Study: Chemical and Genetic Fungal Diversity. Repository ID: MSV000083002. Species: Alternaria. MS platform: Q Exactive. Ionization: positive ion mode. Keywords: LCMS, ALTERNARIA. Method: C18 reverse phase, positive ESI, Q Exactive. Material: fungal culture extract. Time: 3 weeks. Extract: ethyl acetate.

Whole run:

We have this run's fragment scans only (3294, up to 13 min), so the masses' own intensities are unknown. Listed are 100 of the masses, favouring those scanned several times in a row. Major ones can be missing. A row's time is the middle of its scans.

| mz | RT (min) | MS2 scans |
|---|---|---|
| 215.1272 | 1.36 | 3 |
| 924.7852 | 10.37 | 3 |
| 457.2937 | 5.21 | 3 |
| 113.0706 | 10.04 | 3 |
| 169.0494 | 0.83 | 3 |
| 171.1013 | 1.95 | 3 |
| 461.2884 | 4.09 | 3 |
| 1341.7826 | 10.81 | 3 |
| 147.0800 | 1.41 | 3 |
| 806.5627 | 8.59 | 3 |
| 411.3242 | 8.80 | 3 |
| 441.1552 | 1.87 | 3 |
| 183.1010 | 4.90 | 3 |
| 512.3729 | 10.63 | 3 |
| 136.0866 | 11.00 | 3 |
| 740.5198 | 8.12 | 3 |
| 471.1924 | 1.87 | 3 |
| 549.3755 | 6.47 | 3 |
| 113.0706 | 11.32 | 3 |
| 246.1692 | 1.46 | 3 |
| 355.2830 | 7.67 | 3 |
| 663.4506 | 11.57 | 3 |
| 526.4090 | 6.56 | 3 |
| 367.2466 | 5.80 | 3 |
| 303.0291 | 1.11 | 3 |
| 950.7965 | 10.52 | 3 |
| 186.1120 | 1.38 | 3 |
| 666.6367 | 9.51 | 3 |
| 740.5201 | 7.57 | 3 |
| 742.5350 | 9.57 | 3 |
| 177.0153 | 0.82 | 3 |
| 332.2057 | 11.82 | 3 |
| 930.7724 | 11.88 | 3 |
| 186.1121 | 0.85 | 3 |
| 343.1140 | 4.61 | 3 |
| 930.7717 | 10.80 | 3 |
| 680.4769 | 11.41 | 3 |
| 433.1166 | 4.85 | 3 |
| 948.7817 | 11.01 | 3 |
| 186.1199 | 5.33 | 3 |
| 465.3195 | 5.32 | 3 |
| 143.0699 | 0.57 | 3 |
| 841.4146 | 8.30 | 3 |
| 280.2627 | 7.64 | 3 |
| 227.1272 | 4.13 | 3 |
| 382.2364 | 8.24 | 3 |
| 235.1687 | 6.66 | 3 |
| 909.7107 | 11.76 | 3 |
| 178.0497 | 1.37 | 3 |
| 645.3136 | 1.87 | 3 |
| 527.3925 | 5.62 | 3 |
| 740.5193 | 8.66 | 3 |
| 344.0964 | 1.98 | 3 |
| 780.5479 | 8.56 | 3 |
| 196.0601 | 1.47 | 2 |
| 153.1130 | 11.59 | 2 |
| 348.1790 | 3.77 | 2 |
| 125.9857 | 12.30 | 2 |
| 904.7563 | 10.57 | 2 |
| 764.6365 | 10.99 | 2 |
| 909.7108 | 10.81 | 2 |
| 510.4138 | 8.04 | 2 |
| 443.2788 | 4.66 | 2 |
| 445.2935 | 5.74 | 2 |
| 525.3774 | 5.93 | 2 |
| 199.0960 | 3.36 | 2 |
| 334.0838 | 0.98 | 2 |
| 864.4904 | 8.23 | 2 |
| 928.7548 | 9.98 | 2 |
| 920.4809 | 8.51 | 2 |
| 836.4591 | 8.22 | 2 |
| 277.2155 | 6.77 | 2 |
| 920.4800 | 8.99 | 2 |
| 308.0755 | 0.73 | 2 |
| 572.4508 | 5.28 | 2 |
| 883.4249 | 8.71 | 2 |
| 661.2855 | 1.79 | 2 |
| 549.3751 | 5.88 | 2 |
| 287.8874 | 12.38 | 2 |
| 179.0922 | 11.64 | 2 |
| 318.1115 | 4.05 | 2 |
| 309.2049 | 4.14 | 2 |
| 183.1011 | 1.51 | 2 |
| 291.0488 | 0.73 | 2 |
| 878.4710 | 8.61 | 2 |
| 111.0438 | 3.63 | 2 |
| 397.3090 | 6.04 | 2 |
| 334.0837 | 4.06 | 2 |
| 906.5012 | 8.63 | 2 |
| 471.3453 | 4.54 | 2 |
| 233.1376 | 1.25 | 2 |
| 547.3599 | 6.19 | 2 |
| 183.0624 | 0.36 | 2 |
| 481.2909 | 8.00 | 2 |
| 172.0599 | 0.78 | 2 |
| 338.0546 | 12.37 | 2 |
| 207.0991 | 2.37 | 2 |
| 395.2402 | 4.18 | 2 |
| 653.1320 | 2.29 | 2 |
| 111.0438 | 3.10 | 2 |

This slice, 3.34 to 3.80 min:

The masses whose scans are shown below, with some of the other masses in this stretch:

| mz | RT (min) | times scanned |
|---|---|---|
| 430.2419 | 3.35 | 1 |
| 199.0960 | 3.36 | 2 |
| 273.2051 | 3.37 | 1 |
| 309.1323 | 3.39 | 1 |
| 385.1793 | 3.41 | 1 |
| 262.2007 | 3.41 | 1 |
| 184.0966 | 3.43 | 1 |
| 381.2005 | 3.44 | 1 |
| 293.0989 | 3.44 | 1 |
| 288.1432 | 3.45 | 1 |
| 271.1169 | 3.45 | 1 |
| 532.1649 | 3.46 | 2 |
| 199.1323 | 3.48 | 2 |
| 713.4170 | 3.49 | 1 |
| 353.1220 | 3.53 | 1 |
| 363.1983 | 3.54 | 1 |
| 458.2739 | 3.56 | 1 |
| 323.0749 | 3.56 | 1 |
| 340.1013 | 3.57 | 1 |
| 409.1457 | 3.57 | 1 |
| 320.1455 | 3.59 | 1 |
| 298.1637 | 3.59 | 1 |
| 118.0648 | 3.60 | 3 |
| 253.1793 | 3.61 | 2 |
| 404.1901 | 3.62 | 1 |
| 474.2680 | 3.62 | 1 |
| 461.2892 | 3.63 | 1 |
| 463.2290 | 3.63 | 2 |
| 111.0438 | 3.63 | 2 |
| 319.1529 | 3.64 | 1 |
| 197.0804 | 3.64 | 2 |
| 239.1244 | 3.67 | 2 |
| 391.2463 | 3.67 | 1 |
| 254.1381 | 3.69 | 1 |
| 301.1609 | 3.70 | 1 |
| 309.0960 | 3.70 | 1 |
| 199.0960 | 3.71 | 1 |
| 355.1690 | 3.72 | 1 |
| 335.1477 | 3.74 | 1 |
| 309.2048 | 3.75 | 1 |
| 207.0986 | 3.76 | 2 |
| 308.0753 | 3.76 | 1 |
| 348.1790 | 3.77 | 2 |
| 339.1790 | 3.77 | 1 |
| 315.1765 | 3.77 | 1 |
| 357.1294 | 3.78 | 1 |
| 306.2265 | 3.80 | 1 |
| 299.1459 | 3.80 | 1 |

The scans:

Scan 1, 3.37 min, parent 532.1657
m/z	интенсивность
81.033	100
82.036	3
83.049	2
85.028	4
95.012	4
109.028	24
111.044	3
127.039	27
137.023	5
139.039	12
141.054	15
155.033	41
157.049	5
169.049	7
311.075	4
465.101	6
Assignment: Ion C22H30NO14+, likely [M+NH4]+ of C22H26O14; structure open. Confidence 0.83.
Fragment ions:
  81.033 C5H5O+
  85.028 C4H5O2+
  95.012 C5H3O2+
  109.028 C6H5O2+
  127.039 C6H7O3+
  137.023 C7H5O3+
  139.039 C7H7O3+
  141.054 C7H9O3+
  155.033 C7H7O4+
  157.049 C7H9O4+
  169.049 C8H9O4+
  311.075 C14H15O8+
  465.101 C21H21O12+

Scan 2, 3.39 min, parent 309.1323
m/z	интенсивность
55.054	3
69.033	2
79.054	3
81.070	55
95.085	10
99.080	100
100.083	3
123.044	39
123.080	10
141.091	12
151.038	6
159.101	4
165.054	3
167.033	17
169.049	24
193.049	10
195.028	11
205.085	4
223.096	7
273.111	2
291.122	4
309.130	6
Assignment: [M+H]+ of C16H20O6; best candidate, uncertain: 11-Hydroxycurvularin, CC1CCCC(O)CC(=O)c2c(O)cc(O)cc2CC(=O)O1. Confidence 0.68.
Possible structures for C16H20O6 [M+H]+ (probability):
  11-Hydroxycurvularin, CC1CCCC(O)CC(=O)c2c(O)cc(O)cc2CC(=O)O1 (0.68)
  Curvulone C, CC1CCCC(CC(=O)c2c(O)cc(O)cc2CC(=O)O)O1 (0.09)
  Sumalactone D, CC(O)C1CCCCC(=O)c2c(O)cc(O)cc2CC(=O)O1 (0.04)
  not listed (0.19)
Fragment ions:
  81.070 C6H9+
  95.085 C7H11+
  99.080 C6H11O+
  123.044 C7H7O2+ (loss of C9H14O4)
  123.080 C8H11O+ (loss of C8H10O5)
  141.091 C8H13O2+ (loss of C8H8O4)
  151.038 C8H7O3+ (loss of C8H14O3)
  167.033 C8H7O4+ (loss of C8H14O2)
  169.049 C8H9O4+ (loss of C8H12O2)
  193.049 C10H9O4+ (loss of C6H12O2)
  195.028 C9H7O5+ (loss of C7H14O)
  223.096 C12H15O4+ (loss of C4H6O2)
  291.122 C16H19O5+ (loss of H2O)
  309.130 C16H21O6+ precursor

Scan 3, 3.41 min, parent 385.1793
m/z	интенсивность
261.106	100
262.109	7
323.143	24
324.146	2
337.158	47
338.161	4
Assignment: Tentative composition C13H26N6NaO6+. Confidence 0.67.
Possible structures for C13H26N6O6 [M+Na]+ (probability):
  COCN(COC)c1nc(N(CO)CO)nc(N(COC)COC)n1 (0.32)
  COCN(CO)c1nc(N(CO)COC)nc(N(COC)COC)n1 (0.12)
  not listed (0.56)
Fragment ions:
  261.106 C8H15N5O5+•
  323.143 C11H20N6NaO4+ (loss of C2H6O2)
  337.158 C12H22N6NaO4+ (loss of CH4O2)

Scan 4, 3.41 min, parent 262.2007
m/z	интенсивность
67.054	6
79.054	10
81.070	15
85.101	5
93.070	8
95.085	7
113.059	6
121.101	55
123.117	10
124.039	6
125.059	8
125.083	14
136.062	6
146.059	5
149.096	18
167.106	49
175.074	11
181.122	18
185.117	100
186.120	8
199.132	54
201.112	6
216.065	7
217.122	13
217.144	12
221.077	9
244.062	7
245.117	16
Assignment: Ion C13H28NO4+, likely [M+NH4]+ of C13H24O4; structure open. Confidence 0.71.
Fragment ions:
  67.054 C5H7+
  79.054 C6H7+
  81.070 C6H9+
  85.101 C6H13+ (loss of C7H15NO4)
  93.070 C7H9+
  95.085 C7H11+
  113.059 C6H9O2+
  123.117 C9H15+
  125.059 C7H9O2+
  149.096 C10H13O+
  167.106 C10H15O2+
  181.122 C11H17O2+
  185.117 C10H17O3+
  199.132 C11H19O3+
  217.144 C11H21O4+ (loss of C2H7N)

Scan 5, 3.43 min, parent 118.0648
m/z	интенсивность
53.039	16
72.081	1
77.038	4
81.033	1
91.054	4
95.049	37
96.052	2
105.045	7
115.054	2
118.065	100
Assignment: Tentative composition C8H8N+.

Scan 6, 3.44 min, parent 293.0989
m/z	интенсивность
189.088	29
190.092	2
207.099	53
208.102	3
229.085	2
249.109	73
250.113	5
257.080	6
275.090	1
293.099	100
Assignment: Tentative composition C13H18NaO6+. Confidence 0.72.
Fragment ions:
  189.088 C10H14NaO2+ (loss of C3H4O4)
  207.099 C10H16NaO3+ (loss of C3H2O3)
  249.109 C12H18NaO4+ (loss of CO2)
  293.099 C13H18NaO6+ precursor

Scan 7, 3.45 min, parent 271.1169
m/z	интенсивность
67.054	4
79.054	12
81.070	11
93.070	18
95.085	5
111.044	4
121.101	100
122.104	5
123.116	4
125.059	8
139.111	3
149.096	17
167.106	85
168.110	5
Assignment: Tentative composition C13H19O6+. Confidence 0.63.
Fragment ions:
  79.054 C6H7+ (loss of C7H12O6)
  81.070 C6H9+ (loss of C7H10O6)
  93.070 C7H9+ (loss of C6H10O6)
  95.085 C7H11+ (loss of C6H8O6)
  111.044 C6H7O2+ (loss of C7H12O4)
  125.059 C7H9O2+ (loss of C6H10O4)
  149.096 C10H13O+ (loss of C3H6O5)
  167.106 C10H15O2+ (loss of C3H4O4)

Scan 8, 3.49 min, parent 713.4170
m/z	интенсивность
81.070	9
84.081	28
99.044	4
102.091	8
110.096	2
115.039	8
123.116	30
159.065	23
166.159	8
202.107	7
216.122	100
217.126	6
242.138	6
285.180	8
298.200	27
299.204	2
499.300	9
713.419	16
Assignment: Tentative composition C36H61N2O12+. Confidence 0.67.
Fragment ions:
  81.070 C6H9+
  84.081 C5H10N+
  102.091 C5H12NO+
  115.039 C5H7O3+
  123.116 C9H15+
  159.065 C7H11O4+
  166.159 C11H20N+
  202.107 C9H16NO4+
  216.122 C10H18NO4+
  242.138 C12H20NO4+
  285.180 C14H25N2O4+
  298.200 C16H28NO4+
  499.300 C25H43N2O8+
  713.419 C36H61N2O12+ precursor

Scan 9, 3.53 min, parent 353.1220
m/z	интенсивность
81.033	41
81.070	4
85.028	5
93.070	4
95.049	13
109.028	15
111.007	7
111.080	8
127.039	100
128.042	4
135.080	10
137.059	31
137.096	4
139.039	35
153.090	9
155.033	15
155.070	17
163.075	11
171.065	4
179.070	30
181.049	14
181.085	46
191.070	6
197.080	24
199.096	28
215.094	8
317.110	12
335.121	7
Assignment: Ion C17H21O8+, likely [M+H]+ of C17H20O8; structure open. Confidence 0.79.
Fragment ions:
  81.033 C5H5O+
  81.070 C6H9+
  85.028 C4H5O2+
  95.049 C6H7O+
  109.028 C6H5O2+
  111.007 C5H3O3+
  111.080 C7H11O+
  127.039 C6H7O3+
  135.080 C9H11O+
  137.059 C8H9O2+
  137.096 C9H13O+
  139.039 C7H7O3+
  153.090 C9H13O2+
  155.033 C7H7O4+ (loss of C10H14O4)
  155.070 C8H11O3+ (loss of C9H10O5)
  163.075 C10H11O2+ (loss of C7H10O6)
  179.070 C10H11O3+ (loss of C7H10O5)
  181.049 C9H9O4+ (loss of C8H12O4)
  181.085 C10H13O3+ (loss of C7H8O5)
  191.070 C11H11O3+ (loss of C6H10O5)
  197.080 C10H13O4+ (loss of C7H8O4)
  199.096 C10H15O4+ (loss of C7H6O4)

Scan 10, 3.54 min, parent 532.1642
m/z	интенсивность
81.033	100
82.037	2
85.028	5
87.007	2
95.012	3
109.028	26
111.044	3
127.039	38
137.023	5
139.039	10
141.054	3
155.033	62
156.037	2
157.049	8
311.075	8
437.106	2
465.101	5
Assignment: Ion C22H30NO14+, likely [M+NH4]+ of C22H26O14; structure open. Confidence 0.83.
Fragment ions:
  81.033 C5H5O+
  85.028 C4H5O2+
  109.028 C6H5O2+
  127.039 C6H7O3+
  137.023 C7H5O3+
  139.039 C7H7O3+
  155.033 C7H7O4+
  157.049 C7H9O4+
  311.075 C14H15O8+
  465.101 C21H21O12+

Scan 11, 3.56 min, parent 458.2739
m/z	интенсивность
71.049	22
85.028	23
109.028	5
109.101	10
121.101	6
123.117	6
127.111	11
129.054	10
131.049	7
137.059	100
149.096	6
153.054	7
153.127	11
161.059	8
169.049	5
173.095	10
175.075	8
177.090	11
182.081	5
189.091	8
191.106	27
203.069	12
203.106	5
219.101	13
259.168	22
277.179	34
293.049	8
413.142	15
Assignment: Tentative composition C23H40NO8+. Confidence 0.57.
Fragment ions:
  71.049 C4H7O+
  85.028 C4H5O2+
  109.028 C6H5O2+
  109.101 C8H13+
  123.117 C9H15+
  127.111 C8H15O+
  129.054 C6H9O3+
  131.049 C9H7O+
  137.059 C8H9O2+
  149.096 C10H13O+
  153.054 C8H9O3+
  153.127 C10H17O+
  161.059 C10H9O2+
  169.049 C8H9O4+
  173.095 C12H13O+
  175.075 C11H11O2+
  177.090 C11H13O2+
  182.081 C9H12NO3+
  189.091 C12H13O2+
  191.106 C12H15O2+
  203.069 C12H11O3+
  203.106 C13H15O2+
  219.101 C13H15O3+
  277.179 C17H25O3+ (loss of C6H15NO5)

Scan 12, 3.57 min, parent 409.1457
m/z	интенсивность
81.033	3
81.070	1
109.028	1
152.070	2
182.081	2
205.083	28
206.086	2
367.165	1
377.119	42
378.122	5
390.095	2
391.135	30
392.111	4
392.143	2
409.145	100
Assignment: Composition C18H26NaO9+; not identified further. Confidence 0.99.
Fragment ions:
  81.033 C5H5O+
  205.083 C10H14NaO3+
  377.119 C17H22NaO8+ (loss of CH4O)
  391.135 C18H24NaO8+ (loss of H2O)
  409.145 C18H26NaO9+ precursor

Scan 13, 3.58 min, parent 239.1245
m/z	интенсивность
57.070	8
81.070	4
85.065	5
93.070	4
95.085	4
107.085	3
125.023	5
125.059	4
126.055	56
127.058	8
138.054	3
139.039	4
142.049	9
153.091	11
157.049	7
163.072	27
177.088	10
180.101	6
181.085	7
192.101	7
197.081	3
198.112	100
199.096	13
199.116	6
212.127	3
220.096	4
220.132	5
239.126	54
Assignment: Tentative composition C11H20NaO4+. The call may need more than this one scan. Much of the strong signal is not assigned to this ion.

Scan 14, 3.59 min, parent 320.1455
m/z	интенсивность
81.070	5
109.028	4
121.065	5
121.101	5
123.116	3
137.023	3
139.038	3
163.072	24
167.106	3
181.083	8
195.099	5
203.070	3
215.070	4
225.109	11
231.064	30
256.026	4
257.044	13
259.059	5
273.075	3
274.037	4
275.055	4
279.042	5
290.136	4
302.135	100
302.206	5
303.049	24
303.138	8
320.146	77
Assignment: Ion C15H23NNaO5+, likely [M+Na]+ of C15H23NO5; structure open. Confidence 0.76.
Fragment ions:
  81.070 C6H9+
  121.065 C8H9O+ (loss of C7H14NNaO4)
  163.072 C8H12NaO2+ (loss of C7H11NO3)
  181.083 C8H14NaO3+ (loss of C7H9NO2)
  195.099 C9H16NaO3+ (loss of C6H7NO2)
  215.070 C13H11O3+
  225.109 C10H18NaO4+ (loss of C5H5NO)
  302.135 C15H21NNaO4+ (loss of H2O)
  320.146 C15H23NNaO5+ precursor

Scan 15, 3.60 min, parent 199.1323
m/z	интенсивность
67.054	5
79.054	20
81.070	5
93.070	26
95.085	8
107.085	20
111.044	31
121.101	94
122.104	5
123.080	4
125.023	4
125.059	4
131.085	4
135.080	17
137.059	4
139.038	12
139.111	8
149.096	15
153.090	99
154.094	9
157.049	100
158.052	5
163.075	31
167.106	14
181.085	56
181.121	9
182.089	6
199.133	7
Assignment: Ion C11H19O3+, likely [M+H]+ of C11H18O3; structure open. Confidence 0.94.
Fragment ions:
  67.054 C5H7+ (loss of C6H12O3)
  79.054 C6H7+ (loss of C5H12O3)
  81.070 C6H9+ (loss of C5H10O3)
  93.070 C7H9+ (loss of C4H10O3)
  95.085 C7H11+ (loss of C4H8O3)
  107.085 C8H11+ (loss of C3H8O3)
  111.044 C6H7O2+ (loss of C5H12O)
  125.059 C7H9O2+ (loss of C4H10O)
  131.085 C10H11+
  135.080 C9H11O+
  137.059 C8H9O2+
  139.111 C9H15O+ (loss of C2H4O2)
  149.096 C10H13O+
  153.090 C9H13O2+ (loss of C2H6O)
  167.106 C10H15O2+ (loss of CH4O)
  199.133 C11H19O3+ precursor

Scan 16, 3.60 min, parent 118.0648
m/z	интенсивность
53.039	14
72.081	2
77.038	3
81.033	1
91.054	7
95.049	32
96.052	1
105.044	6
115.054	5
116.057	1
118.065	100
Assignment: Tentative composition C8H8N+.

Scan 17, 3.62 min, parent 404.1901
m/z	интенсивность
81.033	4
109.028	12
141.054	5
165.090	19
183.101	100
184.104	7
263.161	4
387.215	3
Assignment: Tentative composition C18H30NO9+. Confidence 0.81.
Fragment ions:
  109.028 C6H5O2+
  141.054 C7H9O3+
  165.090 C10H13O2+
  183.101 C10H15O3+

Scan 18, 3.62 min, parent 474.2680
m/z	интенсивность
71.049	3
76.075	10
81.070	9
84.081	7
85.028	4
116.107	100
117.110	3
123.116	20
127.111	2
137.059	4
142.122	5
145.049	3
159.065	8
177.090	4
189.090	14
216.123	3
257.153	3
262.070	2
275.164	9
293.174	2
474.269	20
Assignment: Tentative composition C23H40NO9+. Confidence 0.51.
Fragment ions:
  76.075 C3H10NO+
  81.070 C6H9+
  84.081 C5H10N+
  116.107 C6H14NO+
  123.116 C9H15+
  137.059 C8H9O2+
  142.122 C8H16NO+
  159.065 C7H11O4+
  177.090 C11H13O2+
  189.090 C12H13O2+
  474.269 C23H40NO9+ precursor

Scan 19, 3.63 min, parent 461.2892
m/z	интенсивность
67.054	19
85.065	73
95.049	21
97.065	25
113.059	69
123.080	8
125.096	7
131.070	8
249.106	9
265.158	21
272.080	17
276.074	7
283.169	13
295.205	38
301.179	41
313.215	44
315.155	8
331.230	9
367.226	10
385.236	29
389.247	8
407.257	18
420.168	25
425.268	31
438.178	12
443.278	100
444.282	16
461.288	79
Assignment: Ion C27H41O6+, likely [M+H]+ of C27H40O6; structure open. Confidence 0.89.
Fragment ions:
  67.054 C5H7+
  85.065 C5H9O+
  95.049 C6H7O+
  97.065 C6H9O+
  113.059 C6H9O2+
  123.080 C8H11O+
  125.096 C8H13O+
  131.070 C6H11O3+
  283.169 C19H23O2+ (loss of C8H18O4)
  295.205 C21H27O+ (loss of C6H14O5)
  301.179 C19H25O3+ (loss of C8H16O3)
  313.215 C21H29O2+ (loss of C6H12O4)
  367.226 C24H31O3+
  385.236 C24H33O4+ (loss of C3H8O2)
  389.247 C27H33O2+
  407.257 C27H35O3+ (loss of 3 H2O)
  425.268 C27H37O4+ (loss of 2 H2O)
  443.278 C27H39O5+ (loss of H2O)
  461.288 C27H41O6+ precursor

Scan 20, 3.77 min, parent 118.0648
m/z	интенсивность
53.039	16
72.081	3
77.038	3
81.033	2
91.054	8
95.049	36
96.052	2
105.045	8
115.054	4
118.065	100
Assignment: Tentative composition C8H8N+.

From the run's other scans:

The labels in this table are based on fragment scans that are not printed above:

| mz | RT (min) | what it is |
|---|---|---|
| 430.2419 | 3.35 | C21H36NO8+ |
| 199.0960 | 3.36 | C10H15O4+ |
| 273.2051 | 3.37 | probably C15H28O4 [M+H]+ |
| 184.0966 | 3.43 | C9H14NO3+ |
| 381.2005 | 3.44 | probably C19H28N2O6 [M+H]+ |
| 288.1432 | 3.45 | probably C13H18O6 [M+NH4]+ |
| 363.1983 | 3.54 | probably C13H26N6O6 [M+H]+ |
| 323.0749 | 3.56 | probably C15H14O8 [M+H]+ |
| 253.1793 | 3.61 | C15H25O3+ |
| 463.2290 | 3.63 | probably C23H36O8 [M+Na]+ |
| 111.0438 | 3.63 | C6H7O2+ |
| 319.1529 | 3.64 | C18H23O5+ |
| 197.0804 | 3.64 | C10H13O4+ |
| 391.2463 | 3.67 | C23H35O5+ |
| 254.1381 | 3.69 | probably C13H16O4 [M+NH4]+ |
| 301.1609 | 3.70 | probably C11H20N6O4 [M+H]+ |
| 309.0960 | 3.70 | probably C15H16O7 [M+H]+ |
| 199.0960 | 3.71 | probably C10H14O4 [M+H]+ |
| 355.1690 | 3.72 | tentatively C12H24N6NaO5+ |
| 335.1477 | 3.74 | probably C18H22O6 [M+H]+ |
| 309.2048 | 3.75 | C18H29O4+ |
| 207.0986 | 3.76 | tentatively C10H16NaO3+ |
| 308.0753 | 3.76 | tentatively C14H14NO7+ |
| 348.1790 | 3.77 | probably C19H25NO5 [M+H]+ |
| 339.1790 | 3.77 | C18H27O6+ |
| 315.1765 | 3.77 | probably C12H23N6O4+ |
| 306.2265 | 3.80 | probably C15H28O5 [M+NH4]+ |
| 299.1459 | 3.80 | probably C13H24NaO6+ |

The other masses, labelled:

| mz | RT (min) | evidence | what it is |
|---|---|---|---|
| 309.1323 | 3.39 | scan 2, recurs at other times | tentatively 11-Hydroxycurvularin, C16H20O6 [M+H]+ (perhaps background, or a peak's tail) |
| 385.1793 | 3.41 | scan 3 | tentatively C13H26N6NaO6+ |
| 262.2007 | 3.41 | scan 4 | probably C13H24O4 [M+NH4]+ |
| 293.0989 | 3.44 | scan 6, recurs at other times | tentatively C13H18NaO6+ (perhaps background, or a peak's tail) |
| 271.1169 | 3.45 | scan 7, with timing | probably [M+H]+ of the molecule that gives 288.1432 (C13H18O6) |
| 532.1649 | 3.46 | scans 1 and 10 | probably C22H26O14 [M+NH4]+ |
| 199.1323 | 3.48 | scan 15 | probably C11H18O3 [M+H]+ |
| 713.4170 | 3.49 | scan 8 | tentatively C36H61N2O12+ |
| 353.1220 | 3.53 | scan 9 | probably C17H20O8 [M+H]+ |
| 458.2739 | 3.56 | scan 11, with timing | probably [M+NH4]+ of the molecule that gives 463.2290 (C23H36O8) |
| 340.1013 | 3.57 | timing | probably [M+NH4]+ of the molecule that gives 323.0749 (C15H14O8) |
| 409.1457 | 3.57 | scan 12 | C18H26NaO9+ |
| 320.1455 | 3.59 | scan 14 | probably C15H23NO5 [M+Na]+ |
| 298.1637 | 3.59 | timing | probably [M+H]+ of the molecule that gives 320.1455 (C15H23NO5) |
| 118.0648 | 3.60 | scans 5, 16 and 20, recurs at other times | tentatively C8H8N+ (perhaps background, or a peak's tail) |
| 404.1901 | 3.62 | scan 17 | tentatively C18H30NO9+ |
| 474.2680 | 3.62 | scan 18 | tentatively C23H40NO9+ |
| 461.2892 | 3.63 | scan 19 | probably C27H40O6 [M+H]+ |
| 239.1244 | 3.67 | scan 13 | tentatively C11H20NaO4+ (the spectrum may be mixed) |
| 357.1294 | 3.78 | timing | probably [M+Na]+ of the molecule that gives 335.1477 (C18H22O6) |

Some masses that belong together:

- At 3.45 min, 2 masses probably come from one molecule, C13H18O6: 288.1432 [M+NH4]+ and 271.1169 [M+H]+.
- At 3.56 min, 2 masses probably come from one molecule, C15H14O8: 323.0749 [M+H]+ and 340.1013 [M+NH4]+.
- At 3.59 min, 2 masses probably come from one molecule, C15H23NO5: 320.1455 [M+Na]+ and 298.1637 [M+H]+.
- At 3.63 min, 2 masses probably come from one molecule, C23H36O8: 463.2290 [M+Na]+ and 458.2739 [M+NH4]+.
- At 3.74 min, 2 masses probably come from one molecule, C18H22O6: 335.1477 [M+H]+ and 357.1294 [M+Na]+.